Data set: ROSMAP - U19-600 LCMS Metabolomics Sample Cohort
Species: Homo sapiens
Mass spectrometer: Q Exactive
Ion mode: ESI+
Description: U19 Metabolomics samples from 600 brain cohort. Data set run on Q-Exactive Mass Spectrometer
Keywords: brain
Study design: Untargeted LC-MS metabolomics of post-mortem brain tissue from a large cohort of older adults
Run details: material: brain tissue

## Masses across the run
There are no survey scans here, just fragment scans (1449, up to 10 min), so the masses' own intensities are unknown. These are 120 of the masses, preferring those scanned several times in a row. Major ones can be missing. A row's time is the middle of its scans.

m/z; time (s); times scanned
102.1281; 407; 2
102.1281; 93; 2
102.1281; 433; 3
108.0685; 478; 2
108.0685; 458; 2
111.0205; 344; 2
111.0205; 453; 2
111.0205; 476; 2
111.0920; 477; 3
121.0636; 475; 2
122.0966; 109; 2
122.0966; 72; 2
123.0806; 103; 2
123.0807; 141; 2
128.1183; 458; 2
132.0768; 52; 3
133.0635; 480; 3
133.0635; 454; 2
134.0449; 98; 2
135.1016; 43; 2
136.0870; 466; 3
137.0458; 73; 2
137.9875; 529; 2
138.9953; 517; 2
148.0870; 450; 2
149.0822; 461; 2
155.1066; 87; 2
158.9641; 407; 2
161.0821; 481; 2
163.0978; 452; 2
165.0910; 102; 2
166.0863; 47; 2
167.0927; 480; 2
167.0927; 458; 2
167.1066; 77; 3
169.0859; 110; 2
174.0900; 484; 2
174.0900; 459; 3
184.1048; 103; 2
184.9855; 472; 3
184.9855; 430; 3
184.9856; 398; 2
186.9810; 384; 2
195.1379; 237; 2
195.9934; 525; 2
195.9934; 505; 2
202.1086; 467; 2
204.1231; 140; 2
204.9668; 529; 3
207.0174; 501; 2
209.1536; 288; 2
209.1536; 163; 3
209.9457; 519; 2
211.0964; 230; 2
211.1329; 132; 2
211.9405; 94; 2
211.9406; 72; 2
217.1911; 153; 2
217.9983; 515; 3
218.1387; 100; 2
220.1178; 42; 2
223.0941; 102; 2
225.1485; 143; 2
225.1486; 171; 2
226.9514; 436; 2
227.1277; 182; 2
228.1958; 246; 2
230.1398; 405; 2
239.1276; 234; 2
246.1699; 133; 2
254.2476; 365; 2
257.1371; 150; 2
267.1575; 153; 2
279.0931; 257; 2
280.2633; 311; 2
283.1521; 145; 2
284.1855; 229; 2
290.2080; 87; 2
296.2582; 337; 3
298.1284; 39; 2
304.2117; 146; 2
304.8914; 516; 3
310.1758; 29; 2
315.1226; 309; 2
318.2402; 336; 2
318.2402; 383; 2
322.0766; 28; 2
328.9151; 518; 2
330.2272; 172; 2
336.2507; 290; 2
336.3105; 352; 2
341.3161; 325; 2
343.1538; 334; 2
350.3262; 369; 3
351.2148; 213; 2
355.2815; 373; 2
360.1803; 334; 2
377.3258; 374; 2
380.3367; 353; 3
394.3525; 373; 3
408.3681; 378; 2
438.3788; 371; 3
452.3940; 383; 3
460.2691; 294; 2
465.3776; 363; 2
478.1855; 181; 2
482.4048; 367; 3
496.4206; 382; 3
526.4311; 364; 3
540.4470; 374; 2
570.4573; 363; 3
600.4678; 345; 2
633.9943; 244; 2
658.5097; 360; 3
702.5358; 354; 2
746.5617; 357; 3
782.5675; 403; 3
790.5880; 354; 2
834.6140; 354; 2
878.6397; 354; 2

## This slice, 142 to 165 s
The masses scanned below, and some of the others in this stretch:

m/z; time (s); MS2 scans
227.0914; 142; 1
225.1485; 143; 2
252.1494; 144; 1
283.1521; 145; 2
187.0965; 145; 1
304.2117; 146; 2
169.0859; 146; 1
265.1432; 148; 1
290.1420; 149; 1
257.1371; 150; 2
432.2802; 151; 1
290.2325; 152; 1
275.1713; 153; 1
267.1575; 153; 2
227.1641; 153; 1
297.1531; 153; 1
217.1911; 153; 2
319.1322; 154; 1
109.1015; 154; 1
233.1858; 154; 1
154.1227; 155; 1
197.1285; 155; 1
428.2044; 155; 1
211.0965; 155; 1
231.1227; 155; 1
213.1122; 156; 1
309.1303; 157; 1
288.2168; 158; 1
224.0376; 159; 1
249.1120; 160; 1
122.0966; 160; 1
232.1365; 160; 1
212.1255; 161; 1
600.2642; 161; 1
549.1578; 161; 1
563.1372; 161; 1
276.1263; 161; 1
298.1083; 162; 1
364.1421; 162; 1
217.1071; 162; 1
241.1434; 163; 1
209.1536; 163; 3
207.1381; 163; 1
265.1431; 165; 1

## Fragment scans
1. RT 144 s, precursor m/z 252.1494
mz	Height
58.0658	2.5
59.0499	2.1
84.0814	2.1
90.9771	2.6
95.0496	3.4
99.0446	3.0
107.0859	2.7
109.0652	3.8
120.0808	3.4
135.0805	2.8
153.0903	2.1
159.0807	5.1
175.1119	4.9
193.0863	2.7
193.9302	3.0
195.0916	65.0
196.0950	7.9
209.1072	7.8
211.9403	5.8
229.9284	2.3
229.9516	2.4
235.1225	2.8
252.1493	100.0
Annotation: Likely formula C16H17N3 ([M+H]+, ion C16H18N3+). A better scan would help confirm this. (p = 0.71).
Structure candidates for C16H17N3 [M+H]+, most likely first: N-demethylmirtazapine, c1ccc2c(c1)Cc1cccnc1N1CCNCC21 (31%) | Cc1cc2c3ccccc3nc-2c2n1C(C)NCC2 (11%) | something else (58%)
Fragment ions: m/z 252.1493 C16H18N3+ (precursor) | m/z 235.1225 C16H15N2+ | m/z 209.1072 C14H13N2+ | m/z 195.0916 C13H11N2+ | m/z 120.0808 C8H10N+ | m/z 107.0859 C8H11+

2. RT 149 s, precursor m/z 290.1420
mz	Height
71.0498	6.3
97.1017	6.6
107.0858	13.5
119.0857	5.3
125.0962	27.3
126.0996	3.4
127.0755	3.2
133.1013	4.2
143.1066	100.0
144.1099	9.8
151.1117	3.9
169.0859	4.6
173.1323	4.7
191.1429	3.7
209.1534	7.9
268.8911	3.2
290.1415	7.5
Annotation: Candidate ion formulas, none certain: C13H24NO4S+ 0.70. Top candidate: [M+H]+ of C13H23NO4S. Under C13H24NO4S+: assigned ions: 209.1534 C13H21O2+, 169.0859 C9H13O3+, 143.1066 C8H15O2+, 133.1013 C10H13+, 125.0962 C8H13O+, 119.0857 C9H11+, 107.0858 C8H11+, 97.1017 C7H13+, 71.0498 C4H7O+.

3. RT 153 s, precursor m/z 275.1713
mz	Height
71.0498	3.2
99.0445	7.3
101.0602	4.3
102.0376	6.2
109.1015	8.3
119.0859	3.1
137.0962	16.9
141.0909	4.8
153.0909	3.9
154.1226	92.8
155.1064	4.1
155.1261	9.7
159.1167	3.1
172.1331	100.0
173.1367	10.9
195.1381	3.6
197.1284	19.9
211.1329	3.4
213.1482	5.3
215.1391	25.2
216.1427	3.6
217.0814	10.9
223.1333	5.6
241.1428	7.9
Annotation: Candidate ion formulas, none certain: C11H23N4O4+ 0.43. Low-mass fragments fit 172.1331 C9H18NO2+, 154.1226 C9H16NO+, 137.0962 C9H13O+.

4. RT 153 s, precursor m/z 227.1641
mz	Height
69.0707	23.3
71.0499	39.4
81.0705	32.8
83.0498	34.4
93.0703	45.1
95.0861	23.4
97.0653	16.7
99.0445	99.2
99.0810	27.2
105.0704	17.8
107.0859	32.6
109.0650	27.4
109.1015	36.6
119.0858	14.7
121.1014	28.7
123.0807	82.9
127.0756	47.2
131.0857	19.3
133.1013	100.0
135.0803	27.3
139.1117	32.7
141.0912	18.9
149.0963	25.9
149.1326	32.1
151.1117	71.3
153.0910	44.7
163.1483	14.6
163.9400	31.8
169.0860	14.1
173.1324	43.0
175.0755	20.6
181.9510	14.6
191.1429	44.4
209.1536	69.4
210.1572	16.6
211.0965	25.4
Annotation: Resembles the [M+H]+ spectrum of 7-methylidene-10-oxo-4-propan-2-ylundec-5-enoic acid (C=C(C=CC(CCC(=O)O)C(C)C)CCC(C)=O, m/z 253.1798); the precursor differs by -C2H2. So [M+H]+ of C13H22O3. The link is tentative.
Fragment ions: m/z 209.1536 C13H21O2+ | m/z 191.1429 C13H19O+ | m/z 173.1324 C13H17+ | m/z 163.1483 C12H19+ | m/z 153.0910 C9H13O2+ | m/z 151.1117 C10H15O+ | m/z 149.1326 C11H17+ | m/z 149.0963 C10H13O+ | m/z 141.0912 C8H13O2+ | m/z 139.1117 C9H15O+ | m/z 133.1013 C10H13+ | m/z 131.0857 C10H11+ | m/z 127.0756 C7H11O2+ | m/z 123.0807 C8H11O+ | m/z 121.1014 C9H13+ | m/z 119.0858 C9H11+ | m/z 109.1015 C8H13+ | m/z 109.0650 C7H9O+ | m/z 107.0859 C8H11+ | m/z 105.0704 C8H9+ | m/z 99.0445 C5H7O2+ | m/z 97.0653 C6H9O+ | m/z 95.0861 C7H11+ | m/z 93.0703 C7H9+ | m/z 83.0498 C5H7O+ | m/z 81.0705 C6H9+ | m/z 71.0499 C4H7O+ | m/z 69.0707 C5H9+

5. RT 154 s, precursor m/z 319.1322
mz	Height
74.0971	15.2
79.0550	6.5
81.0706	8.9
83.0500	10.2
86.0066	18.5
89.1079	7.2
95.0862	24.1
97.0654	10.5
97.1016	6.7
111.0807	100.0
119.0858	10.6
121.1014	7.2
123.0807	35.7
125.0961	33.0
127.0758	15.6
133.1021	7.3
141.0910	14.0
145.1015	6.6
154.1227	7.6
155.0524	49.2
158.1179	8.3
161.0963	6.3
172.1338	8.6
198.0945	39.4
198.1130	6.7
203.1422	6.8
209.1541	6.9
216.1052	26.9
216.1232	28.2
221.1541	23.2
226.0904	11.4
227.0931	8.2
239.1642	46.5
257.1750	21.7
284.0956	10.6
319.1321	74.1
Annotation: Best ion formula, uncertain: C13H23N2O5S+. (p = 0.61).
Structure candidates for C13H22N2O5S [M+H]+, most likely first: O=C(O)CCCCCCC1NC(C(=O)NCC(=O)O)CS1 (in silico) (12%) | something else (88%)
Fragment ions: m/z 319.1321 C13H23N2O5S+ (precursor) | m/z 284.0956 C13H18NO4S+ | m/z 226.0904 C11H16NO2S+ | m/z 216.1232 C10H18NO4+ | m/z 216.1052 C10H18NO2S+ | m/z 198.1130 C10H16NO3+ | m/z 198.0945 C10H16NOS+ | m/z 172.1338 C9H18NO2+ | m/z 161.0963 C11H13O+ | m/z 158.1179 C8H16NO2+ | m/z 155.0524 C8H11OS+ | m/z 154.1227 C9H16NO+ | m/z 145.1015 C11H13+ | m/z 141.0910 C8H13O2+ | m/z 133.1021 C10H13+ | m/z 127.0758 C7H11O2+ | m/z 125.0961 C8H13O+ | m/z 123.0807 C8H11O+ | m/z 121.1014 C9H13+ | m/z 119.0858 C9H11+ | m/z 111.0807 C7H11O+ | m/z 97.1016 C7H13+ | m/z 97.0654 C6H9O+ | m/z 95.0862 C7H11+ | m/z 89.1079 C4H13N2+ | m/z 86.0066 C3H4NS+ | m/z 83.0500 C5H7O+ | m/z 81.0706 C6H9+ | m/z 79.0550 C6H7+ | m/z 74.0971 C4H12N+

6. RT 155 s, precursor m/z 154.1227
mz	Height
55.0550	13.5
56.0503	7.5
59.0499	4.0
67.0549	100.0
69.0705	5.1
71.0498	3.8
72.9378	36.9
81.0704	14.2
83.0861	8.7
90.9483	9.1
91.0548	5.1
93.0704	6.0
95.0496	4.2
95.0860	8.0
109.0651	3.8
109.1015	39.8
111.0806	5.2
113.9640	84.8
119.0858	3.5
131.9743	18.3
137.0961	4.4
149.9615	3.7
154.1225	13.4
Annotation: Ion formula C9H16NO+; adduct and structure open. (p = 0.99).
Fragment ions: m/z 154.1225 C9H16NO+ (precursor) | m/z 137.0961 C9H13O+ | m/z 111.0806 C7H11O+ | m/z 109.1015 C8H13+ | m/z 95.0860 C7H11+ | m/z 95.0496 C6H7O+ | m/z 93.0704 C7H9+ | m/z 91.0548 C7H7+ | m/z 83.0861 C6H11+ | m/z 81.0704 C6H9+ | m/z 69.0705 C5H9+ | m/z 67.0549 C5H7+ | m/z 56.0503 C3H6N+ | m/z 55.0550 C4H7+

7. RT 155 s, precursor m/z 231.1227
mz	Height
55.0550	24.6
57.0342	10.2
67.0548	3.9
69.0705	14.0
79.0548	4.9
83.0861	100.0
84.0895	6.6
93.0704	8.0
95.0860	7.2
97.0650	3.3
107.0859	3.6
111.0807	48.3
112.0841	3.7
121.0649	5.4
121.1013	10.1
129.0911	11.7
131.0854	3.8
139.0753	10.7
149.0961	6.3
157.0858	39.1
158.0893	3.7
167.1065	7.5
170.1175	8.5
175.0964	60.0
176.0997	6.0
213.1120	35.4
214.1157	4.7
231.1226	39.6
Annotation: Likely formula C11H18O5 ([M+H]+, ion C11H19O5+). (p = 0.89).
Structure candidates for C11H18O5 [M+H]+, most likely first: 8-(oxiran-2-ylmethoxy)-8-oxooctanoic acid, O=C(O)CCCCCCC(=O)OCC1CO1 (28%) | something else (72%)
Fragment ions: m/z 231.1226 C11H19O5+ (precursor) | m/z 213.1120 C11H17O4+ | m/z 175.0964 C8H15O4+ | m/z 167.1065 C10H15O2+ | m/z 157.0858 C8H13O3+ | m/z 149.0961 C10H13O+ | m/z 139.0753 C8H11O2+ | m/z 129.0911 C7H13O2+ | m/z 121.1013 C9H13+ | m/z 121.0649 C8H9O+ | m/z 111.0807 C7H11O+ | m/z 95.0860 C7H11+ | m/z 93.0704 C7H9+ | m/z 83.0861 C6H11+ | m/z 79.0548 C6H7+ | m/z 69.0705 C5H9+ | m/z 57.0342 C3H5O+ | m/z 55.0550 C4H7+

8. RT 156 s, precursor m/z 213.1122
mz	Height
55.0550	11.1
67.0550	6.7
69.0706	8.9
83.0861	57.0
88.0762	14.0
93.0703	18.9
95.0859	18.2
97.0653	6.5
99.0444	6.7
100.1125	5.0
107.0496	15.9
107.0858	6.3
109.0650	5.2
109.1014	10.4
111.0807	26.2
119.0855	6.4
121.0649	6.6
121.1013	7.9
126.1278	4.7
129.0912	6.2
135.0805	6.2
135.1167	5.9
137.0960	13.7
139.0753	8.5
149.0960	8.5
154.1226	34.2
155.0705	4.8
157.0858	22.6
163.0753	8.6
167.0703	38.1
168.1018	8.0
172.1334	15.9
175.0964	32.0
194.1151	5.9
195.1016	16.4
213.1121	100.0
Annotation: Elutes with scan 7, and the two masses fit one molecule, C11H18O5, as [M+H]+ there and [M+H-H2O]+ here. That would make the ion C11H17O4+.
Fragment ions: m/z 213.1121 C11H17O4+ (precursor) | m/z 195.1016 C11H15O3+ | m/z 175.0964 C8H15O4+ | m/z 167.0703 C9H11O3+ | m/z 163.0753 C10H11O2+ | m/z 157.0858 C8H13O3+ | m/z 155.0705 C8H11O3+ | m/z 149.0960 C10H13O+ | m/z 139.0753 C8H11O2+ | m/z 137.0960 C9H13O+ | m/z 135.1167 C10H15+ | m/z 135.0805 C9H11O+ | m/z 129.0912 C7H13O2+ | m/z 121.1013 C9H13+ | m/z 121.0649 C8H9O+ | m/z 119.0855 C9H11+ | m/z 111.0807 C7H11O+ | m/z 109.1014 C8H13+ | m/z 109.0650 C7H9O+ | m/z 107.0858 C8H11+ | m/z 107.0496 C7H7O+ | m/z 99.0444 C5H7O2+ | m/z 97.0653 C6H9O+ | m/z 95.0859 C7H11+ | m/z 93.0703 C7H9+ | m/z 83.0861 C6H11+ | m/z 69.0706 C5H9+ | m/z 67.0550 C5H7+ | m/z 55.0550 C4H7+

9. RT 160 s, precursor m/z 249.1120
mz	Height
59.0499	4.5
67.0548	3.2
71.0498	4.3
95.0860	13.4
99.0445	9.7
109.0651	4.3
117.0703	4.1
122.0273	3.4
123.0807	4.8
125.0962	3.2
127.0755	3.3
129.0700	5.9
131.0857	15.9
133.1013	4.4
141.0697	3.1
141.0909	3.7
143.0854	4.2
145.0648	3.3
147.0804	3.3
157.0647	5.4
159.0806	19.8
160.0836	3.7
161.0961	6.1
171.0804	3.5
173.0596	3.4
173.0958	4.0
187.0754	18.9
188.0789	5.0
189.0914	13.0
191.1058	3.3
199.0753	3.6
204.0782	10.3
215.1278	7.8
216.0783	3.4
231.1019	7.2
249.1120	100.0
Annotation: Ion formula C14H17O4+; adduct and structure open. (p = 1.00).
Fragment ions: m/z 249.1120 C14H17O4+ (precursor) | m/z 231.1019 C14H15O3+ | m/z 216.0783 C13H12O3+• | m/z 204.0782 C12H12O3+• | m/z 199.0753 C13H11O2+ | m/z 189.0914 C12H13O2+ | m/z 187.0754 C12H11O2+ | m/z 173.0958 C12H13O+ | m/z 173.0596 C11H9O2+ | m/z 171.0804 C12H11O+ | m/z 161.0961 C11H13O+ | m/z 159.0806 C11H11O+ | m/z 157.0647 C11H9O+ | m/z 147.0804 C10H11O+ | m/z 145.0648 C10H9O+ | m/z 143.0854 C11H11+ | m/z 141.0909 C8H13O2+ | m/z 141.0697 C11H9+ | m/z 133.1013 C10H13+ | m/z 131.0857 C10H11+ | m/z 129.0700 C10H9+ | m/z 127.0755 C7H11O2+ | m/z 125.0962 C8H13O+ | m/z 123.0807 C8H11O+ | m/z 117.0703 C9H9+ | m/z 109.0651 C7H9O+ | m/z 99.0445 C5H7O2+ | m/z 95.0860 C7H11+ | m/z 71.0498 C4H7O+ | m/z 67.0548 C5H7+ | m/z 59.0499 C3H7O+

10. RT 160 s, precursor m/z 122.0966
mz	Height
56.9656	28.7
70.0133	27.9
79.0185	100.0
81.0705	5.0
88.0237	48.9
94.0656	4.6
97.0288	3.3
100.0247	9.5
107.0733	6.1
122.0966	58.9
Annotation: Best ion formula, uncertain: C8H12N+. The call may need more than this one scan. Some main peaks are unassigned, so the spectrum may be mixed.

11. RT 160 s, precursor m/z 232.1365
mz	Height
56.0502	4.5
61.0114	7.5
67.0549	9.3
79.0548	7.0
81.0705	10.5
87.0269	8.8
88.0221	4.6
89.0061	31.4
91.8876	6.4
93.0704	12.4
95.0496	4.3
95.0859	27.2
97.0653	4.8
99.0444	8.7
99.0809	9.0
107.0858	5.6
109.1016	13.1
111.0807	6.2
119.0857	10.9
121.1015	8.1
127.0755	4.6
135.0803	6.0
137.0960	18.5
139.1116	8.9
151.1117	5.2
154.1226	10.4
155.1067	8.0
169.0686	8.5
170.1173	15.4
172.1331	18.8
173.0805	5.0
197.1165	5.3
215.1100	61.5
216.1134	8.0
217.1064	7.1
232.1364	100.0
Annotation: Best ion formula, uncertain: C11H22NO2S+. (p = 0.78).
Fragment ions: m/z 232.1364 C11H22NO2S+ (precursor) | m/z 215.1100 C11H19O2S+ | m/z 172.1331 C9H18NO2+ | m/z 170.1173 C9H16NO2+ | m/z 169.0686 C9H13OS+ | m/z 155.1067 C9H15O2+ | m/z 154.1226 C9H16NO+ | m/z 151.1117 C10H15O+ | m/z 139.1116 C9H15O+ | m/z 137.0960 C9H13O+ | m/z 135.0803 C9H11O+ | m/z 127.0755 C7H11O2+ | m/z 121.1015 C9H13+ | m/z 119.0857 C9H11+ | m/z 111.0807 C7H11O+ | m/z 109.1016 C8H13+ | m/z 107.0858 C8H11+ | m/z 99.0809 C6H11O+ | m/z 99.0444 C5H7O2+ | m/z 97.0653 C6H9O+ | m/z 95.0859 C7H11+ | m/z 95.0496 C6H7O+ | m/z 93.0704 C7H9+ | m/z 89.0061 C3H5OS+ | m/z 88.0221 C3H6NS+ | m/z 87.0269 C4H7S+ | m/z 81.0705 C6H9+ | m/z 79.0548 C6H7+ | m/z 67.0549 C5H7+ | m/z 61.0114 C2H5S+ | m/z 56.0502 C3H6N+

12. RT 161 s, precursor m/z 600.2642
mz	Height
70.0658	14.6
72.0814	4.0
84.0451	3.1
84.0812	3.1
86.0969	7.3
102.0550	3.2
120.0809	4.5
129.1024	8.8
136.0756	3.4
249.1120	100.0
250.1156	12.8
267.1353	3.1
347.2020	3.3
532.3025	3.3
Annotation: Tentatively Lyoniresinol 9'-glucoside, COc1cc(C2c3c(cc(OC)c(O)c3OC)CC(CO)C2COC2OC(CO)C(O)C(O)C2O)cc(OC)c1O or a related isomer (C28H38O13, [M+NH4]+). (p = 0.66). Likely class: Lignan glycosides.
Fragment ions: m/z 249.1120 C14H17O4+

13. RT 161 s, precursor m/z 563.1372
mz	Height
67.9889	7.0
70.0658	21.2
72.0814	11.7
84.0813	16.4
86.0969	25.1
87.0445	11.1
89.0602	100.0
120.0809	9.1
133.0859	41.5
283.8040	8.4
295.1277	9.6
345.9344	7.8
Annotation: Low-mass fragments fit 133.0859 C6H13O3+, 120.0809 C8H10N+, 89.0602 C4H9O2+, 87.0445 C4H7O2+, 86.0969 C5H12N+, 84.0813 C5H10N+.

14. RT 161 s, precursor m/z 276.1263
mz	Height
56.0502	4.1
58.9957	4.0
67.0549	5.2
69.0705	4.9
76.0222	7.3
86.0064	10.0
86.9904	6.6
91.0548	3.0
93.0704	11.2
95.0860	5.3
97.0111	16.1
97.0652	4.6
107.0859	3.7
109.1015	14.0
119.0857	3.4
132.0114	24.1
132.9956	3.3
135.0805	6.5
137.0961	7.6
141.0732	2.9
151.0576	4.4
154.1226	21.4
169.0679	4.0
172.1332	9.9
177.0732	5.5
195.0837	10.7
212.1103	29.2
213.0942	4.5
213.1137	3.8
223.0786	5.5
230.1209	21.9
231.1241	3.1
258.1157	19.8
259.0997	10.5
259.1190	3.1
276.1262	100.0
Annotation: Tentatively 2-(7-carboxyheptyl)-1,3-thiazolidine-4-carboxylic acid, O=C(O)CCCCCCCC1NC(C(=O)O)CS1 (C12H21NO4S, [M+H]+). (p = 0.68). Likely class: Carboxylic acids and derivatives.
Structure candidates for C12H21NO4S [M+H]+, most likely first: 2-(7-carboxyheptyl)-1,3-thiazolidine-4-carboxylic acid, O=C(O)CCCCCCCC1NC(C(=O)O)CS1 (68%) | something else (32%)
Fragment ions: m/z 276.1262 C12H22NO4S+ (precursor) | m/z 259.0997 C12H19O4S+ | m/z 258.1157 C12H20NO3S+ | m/z 230.1209 C11H20NO2S+ | m/z 223.0786 C12H15O2S+ | m/z 213.0942 C11H17O2S+ | m/z 212.1103 C11H18NOS+ | m/z 195.0837 C11H15OS+ | m/z 177.0732 C11H13S+ | m/z 172.1332 C9H18NO2+ | m/z 169.0679 C9H13OS+ | m/z 154.1226 C9H16NO+ | m/z 151.0576 C9H11S+ | m/z 141.0732 C8H13S+ | m/z 137.0961 C9H13O+ | m/z 135.0805 C9H11O+ | m/z 132.9956 C4H5O3S+ | m/z 132.0114 C4H6NO2S+ | m/z 119.0857 C9H11+ | m/z 109.1015 C8H13+ | m/z 107.0859 C8H11+ | m/z 97.0652 C6H9O+ | m/z 97.0111 C5H5S+ | m/z 95.0860 C7H11+ | m/z 93.0704 C7H9+ | m/z 91.0548 C7H7+ | m/z 86.9904 C3H3OS+ | m/z 86.0064 C3H4NS+ | m/z 76.0222 C2H6NS+ | m/z 69.0705 C5H9+ | m/z 67.0549 C5H7+ | m/z 58.9957 C2H3S+ | m/z 56.0502 C3H6N+

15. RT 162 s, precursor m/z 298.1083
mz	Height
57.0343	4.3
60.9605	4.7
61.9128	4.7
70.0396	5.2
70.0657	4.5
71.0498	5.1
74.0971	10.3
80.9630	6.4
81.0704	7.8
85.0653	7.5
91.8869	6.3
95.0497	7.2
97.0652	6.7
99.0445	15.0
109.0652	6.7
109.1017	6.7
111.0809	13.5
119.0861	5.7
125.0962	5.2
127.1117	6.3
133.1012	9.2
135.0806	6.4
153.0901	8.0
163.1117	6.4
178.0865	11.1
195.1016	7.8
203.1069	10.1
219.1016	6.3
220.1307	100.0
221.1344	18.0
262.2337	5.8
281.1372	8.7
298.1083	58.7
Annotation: Comes out with scan 14, and together they fit one molecule, C12H21NO4S, as [M+H]+ there and [M+Na]+ here. The ion is then C12H21NNaO4S+.
Fragment ions: m/z 298.1083 C12H21NNaO4S+ (precursor) | m/z 220.1307 C11H19NNaO2+ | m/z 195.1016 C11H15O3+ | m/z 178.0865 C10H12NO2+ | m/z 163.1117 C11H15O+ | m/z 135.0806 C9H11O+ | m/z 133.1012 C10H13+ | m/z 127.1117 C8H15O+ | m/z 125.0962 C8H13O+ | m/z 119.0861 C9H11+ | m/z 111.0809 C7H11O+ | m/z 109.1017 C8H13+ | m/z 109.0652 C7H9O+ | m/z 99.0445 C5H7O2+ | m/z 97.0652 C6H9O+ | m/z 95.0497 C6H7O+ | m/z 85.0653 C5H9O+ | m/z 81.0704 C6H9+ | m/z 74.0971 C4H12N+ | m/z 71.0498 C4H7O+ | m/z 70.0657 C4H8N+ | m/z 57.0343 C3H5O+

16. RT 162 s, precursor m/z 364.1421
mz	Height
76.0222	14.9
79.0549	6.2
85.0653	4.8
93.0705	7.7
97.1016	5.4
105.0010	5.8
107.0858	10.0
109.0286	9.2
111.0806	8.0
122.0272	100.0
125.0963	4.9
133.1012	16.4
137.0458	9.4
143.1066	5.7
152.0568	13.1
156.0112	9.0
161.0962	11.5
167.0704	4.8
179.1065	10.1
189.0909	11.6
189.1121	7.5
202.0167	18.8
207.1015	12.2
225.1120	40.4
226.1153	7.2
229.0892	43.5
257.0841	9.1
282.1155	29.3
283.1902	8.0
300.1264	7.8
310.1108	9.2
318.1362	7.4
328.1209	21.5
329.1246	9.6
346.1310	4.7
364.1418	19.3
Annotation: Likely formula C15H25NO7S ([M+H]+, ion C15H26NO7S+). (p = 0.96). Likely class: Carboxylic acids and derivatives.
Fragment ions: m/z 364.1418 C15H26NO7S+ (precursor) | m/z 310.1108 C15H20NO4S+ | m/z 300.1264 C14H22NO4S+ | m/z 282.1155 C14H20NO3S+ | m/z 257.0841 C12H17O4S+ | m/z 229.0892 C11H17O3S+ | m/z 225.1120 C12H17O4+ | m/z 207.1015 C12H15O3+ | m/z 202.0167 C7H8NO4S+ | m/z 189.1121 C9H17O4+ | m/z 189.0909 C12H13O2+ | m/z 179.1065 C11H15O2+ | m/z 167.0704 C9H11O3+ | m/z 161.0962 C11H13O+ | m/z 156.0112 C6H6NO2S+ | m/z 143.1066 C8H15O2+ | m/z 133.1012 C10H13+ | m/z 125.0963 C8H13O+ | m/z 122.0272 C3H8NO2S+ | m/z 111.0806 C7H11O+ | m/z 109.0286 C6H5O2+ | m/z 107.0858 C8H11+ | m/z 105.0010 C3H5O2S+ | m/z 97.1016 C7H13+ | m/z 93.0705 C7H9+ | m/z 85.0653 C5H9O+ | m/z 79.0549 C6H7+ | m/z 76.0222 C2H6NS+

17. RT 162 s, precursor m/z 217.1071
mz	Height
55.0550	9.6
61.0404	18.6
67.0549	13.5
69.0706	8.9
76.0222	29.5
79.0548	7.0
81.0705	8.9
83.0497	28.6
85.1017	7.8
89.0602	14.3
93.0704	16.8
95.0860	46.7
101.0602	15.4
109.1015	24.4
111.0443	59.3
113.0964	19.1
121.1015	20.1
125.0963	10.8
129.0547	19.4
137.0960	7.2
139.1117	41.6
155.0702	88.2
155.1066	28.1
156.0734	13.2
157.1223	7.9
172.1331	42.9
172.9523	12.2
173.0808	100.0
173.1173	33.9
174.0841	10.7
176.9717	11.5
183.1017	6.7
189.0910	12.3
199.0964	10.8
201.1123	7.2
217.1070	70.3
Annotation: Best ion formula, uncertain: C10H17O5+. (p = 0.80).
Fragment ions: m/z 217.1070 C10H17O5+ (precursor) | m/z 199.0964 C10H15O4+ | m/z 173.1173 C9H17O3+ | m/z 173.0808 C8H13O4+ | m/z 155.1066 C9H15O2+ | m/z 155.0702 C8H11O3+ | m/z 139.1117 C9H15O+ | m/z 137.0960 C9H13O+ | m/z 129.0547 C6H9O3+ | m/z 125.0963 C8H13O+ | m/z 121.1015 C9H13+ | m/z 113.0964 C7H13O+ | m/z 111.0443 C6H7O2+ | m/z 109.1015 C8H13+ | m/z 101.0602 C5H9O2+ | m/z 95.0860 C7H11+ | m/z 93.0704 C7H9+ | m/z 89.0602 C4H9O2+ | m/z 85.1017 C6H13+ | m/z 83.0497 C5H7O+ | m/z 81.0705 C6H9+ | m/z 79.0548 C6H7+ | m/z 69.0706 C5H9+ | m/z 67.0549 C5H7+ | m/z 55.0550 C4H7+

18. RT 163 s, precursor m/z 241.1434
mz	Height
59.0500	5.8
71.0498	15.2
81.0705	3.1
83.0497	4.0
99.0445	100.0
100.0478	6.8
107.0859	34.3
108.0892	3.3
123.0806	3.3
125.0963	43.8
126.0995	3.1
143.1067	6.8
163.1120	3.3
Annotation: Likely formula C13H20O4 ([M+H]+, ion C13H21O4+). (p = 0.86).
Structure candidates for C13H20O4 [M+H]+, most likely first: 6,6-dimethylundecane-2,5,7,10-tetrone, CC(=O)CCC(=O)C(C)(C)C(=O)CCC(C)=O (in silico) (13%) | tridecane-2,5,9,12-tetrone, CC(=O)CCC(=O)CCCC(=O)CCC(C)=O (8%) | CC12CCC3(OO1)C(C)(C)CCC(=O)C3(C)O2 (3%) | something else (76%)
Fragment ions: m/z 143.1067 C8H15O2+ | m/z 125.0963 C8H13O+ | m/z 107.0859 C8H11+ | m/z 99.0445 C5H7O2+ | m/z 83.0497 C5H7O+ | m/z 71.0498 C4H7O+ | m/z 59.0500 C3H7O+

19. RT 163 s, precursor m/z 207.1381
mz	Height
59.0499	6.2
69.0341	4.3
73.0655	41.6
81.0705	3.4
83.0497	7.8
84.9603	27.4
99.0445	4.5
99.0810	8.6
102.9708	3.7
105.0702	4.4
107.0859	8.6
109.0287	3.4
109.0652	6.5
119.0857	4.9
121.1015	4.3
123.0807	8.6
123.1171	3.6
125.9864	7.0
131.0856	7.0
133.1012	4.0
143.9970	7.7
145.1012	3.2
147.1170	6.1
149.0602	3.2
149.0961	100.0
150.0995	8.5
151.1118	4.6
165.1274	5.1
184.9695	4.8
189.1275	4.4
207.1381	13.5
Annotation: Ion formula C13H19O2+; adduct and structure open. Possibly formed in the source. (p = 0.99).
Fragment ions: m/z 207.1381 C13H19O2+ (precursor) | m/z 189.1275 C13H17O+ | m/z 165.1274 C11H17O+ | m/z 151.1118 C10H15O+ | m/z 149.0961 C10H13O+ | m/z 147.1170 C11H15+ | m/z 133.1012 C10H13+ | m/z 131.0856 C10H11+ | m/z 123.0807 C8H11O+ | m/z 121.1015 C9H13+ | m/z 119.0857 C9H11+ | m/z 109.0652 C7H9O+ | m/z 107.0859 C8H11+ | m/z 105.0702 C8H9+ | m/z 99.0810 C6H11O+ | m/z 99.0445 C5H7O2+ | m/z 83.0497 C5H7O+ | m/z 73.0655 C4H9O+ | m/z 69.0341 C4H5O+ | m/z 59.0499 C3H7O+

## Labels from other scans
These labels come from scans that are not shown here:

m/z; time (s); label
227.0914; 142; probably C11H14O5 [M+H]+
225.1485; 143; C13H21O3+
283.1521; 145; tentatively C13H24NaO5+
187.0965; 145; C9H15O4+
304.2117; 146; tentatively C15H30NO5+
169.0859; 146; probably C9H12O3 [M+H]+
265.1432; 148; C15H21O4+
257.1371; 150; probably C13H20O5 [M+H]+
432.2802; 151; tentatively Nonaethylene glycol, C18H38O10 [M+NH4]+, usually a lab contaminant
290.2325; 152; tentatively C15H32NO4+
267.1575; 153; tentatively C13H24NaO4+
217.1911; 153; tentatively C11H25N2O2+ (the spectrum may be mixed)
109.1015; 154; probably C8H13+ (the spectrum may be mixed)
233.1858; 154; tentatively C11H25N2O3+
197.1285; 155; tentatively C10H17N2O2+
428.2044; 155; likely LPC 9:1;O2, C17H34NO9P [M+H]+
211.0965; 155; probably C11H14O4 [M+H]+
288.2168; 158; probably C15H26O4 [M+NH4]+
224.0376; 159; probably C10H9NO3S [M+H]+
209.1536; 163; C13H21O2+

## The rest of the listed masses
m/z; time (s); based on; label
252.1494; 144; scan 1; probably C16H17N3 [M+H]+
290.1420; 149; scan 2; unassigned
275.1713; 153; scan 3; unassigned
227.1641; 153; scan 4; probably C13H22O3 [M+H]+
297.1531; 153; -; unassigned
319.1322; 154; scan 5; tentatively C13H23N2O5S+
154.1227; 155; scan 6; C9H16NO+
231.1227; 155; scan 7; probably C11H18O5 [M+H]+
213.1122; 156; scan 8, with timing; probably [M+H-H2O]+ of the molecule that gives 231.1227 (C11H18O5)
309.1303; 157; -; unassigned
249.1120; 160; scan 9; C14H17O4+
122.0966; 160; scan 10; tentatively C8H12N+ (the spectrum may be mixed)
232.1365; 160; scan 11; tentatively C11H22NO2S+
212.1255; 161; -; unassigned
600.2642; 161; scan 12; tentatively Lyoniresinol 9'-glucoside or an isomer, C28H38O13 [M+NH4]+
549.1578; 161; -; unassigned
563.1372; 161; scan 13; unassigned
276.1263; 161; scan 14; tentatively 2-(7-carboxyheptyl)-1,3-thiazolidine-4-carboxylic acid, C12H21NO4S [M+H]+
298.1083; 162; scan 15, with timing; probably [M+Na]+ of the molecule that gives 276.1263 (C12H21NO4S)
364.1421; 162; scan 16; probably C15H25NO7S [M+H]+
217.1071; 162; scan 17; tentatively C10H17O5+
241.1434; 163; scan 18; probably C13H20O4 [M+H]+
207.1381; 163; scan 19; C13H19O2+
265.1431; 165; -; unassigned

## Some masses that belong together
- At 155 s, 2 masses probably come from one molecule, C11H18O5: 231.1227 [M+H]+ and 213.1122 [M+H-H2O]+.
- At 161 s, 2 masses probably come from one molecule, tentatively 2-(7-carboxyheptyl)-1,3-thiazolidine-4-carboxylic acid (C12H21NO4S): 276.1263 [M+H]+ and 298.1083 [M+Na]+.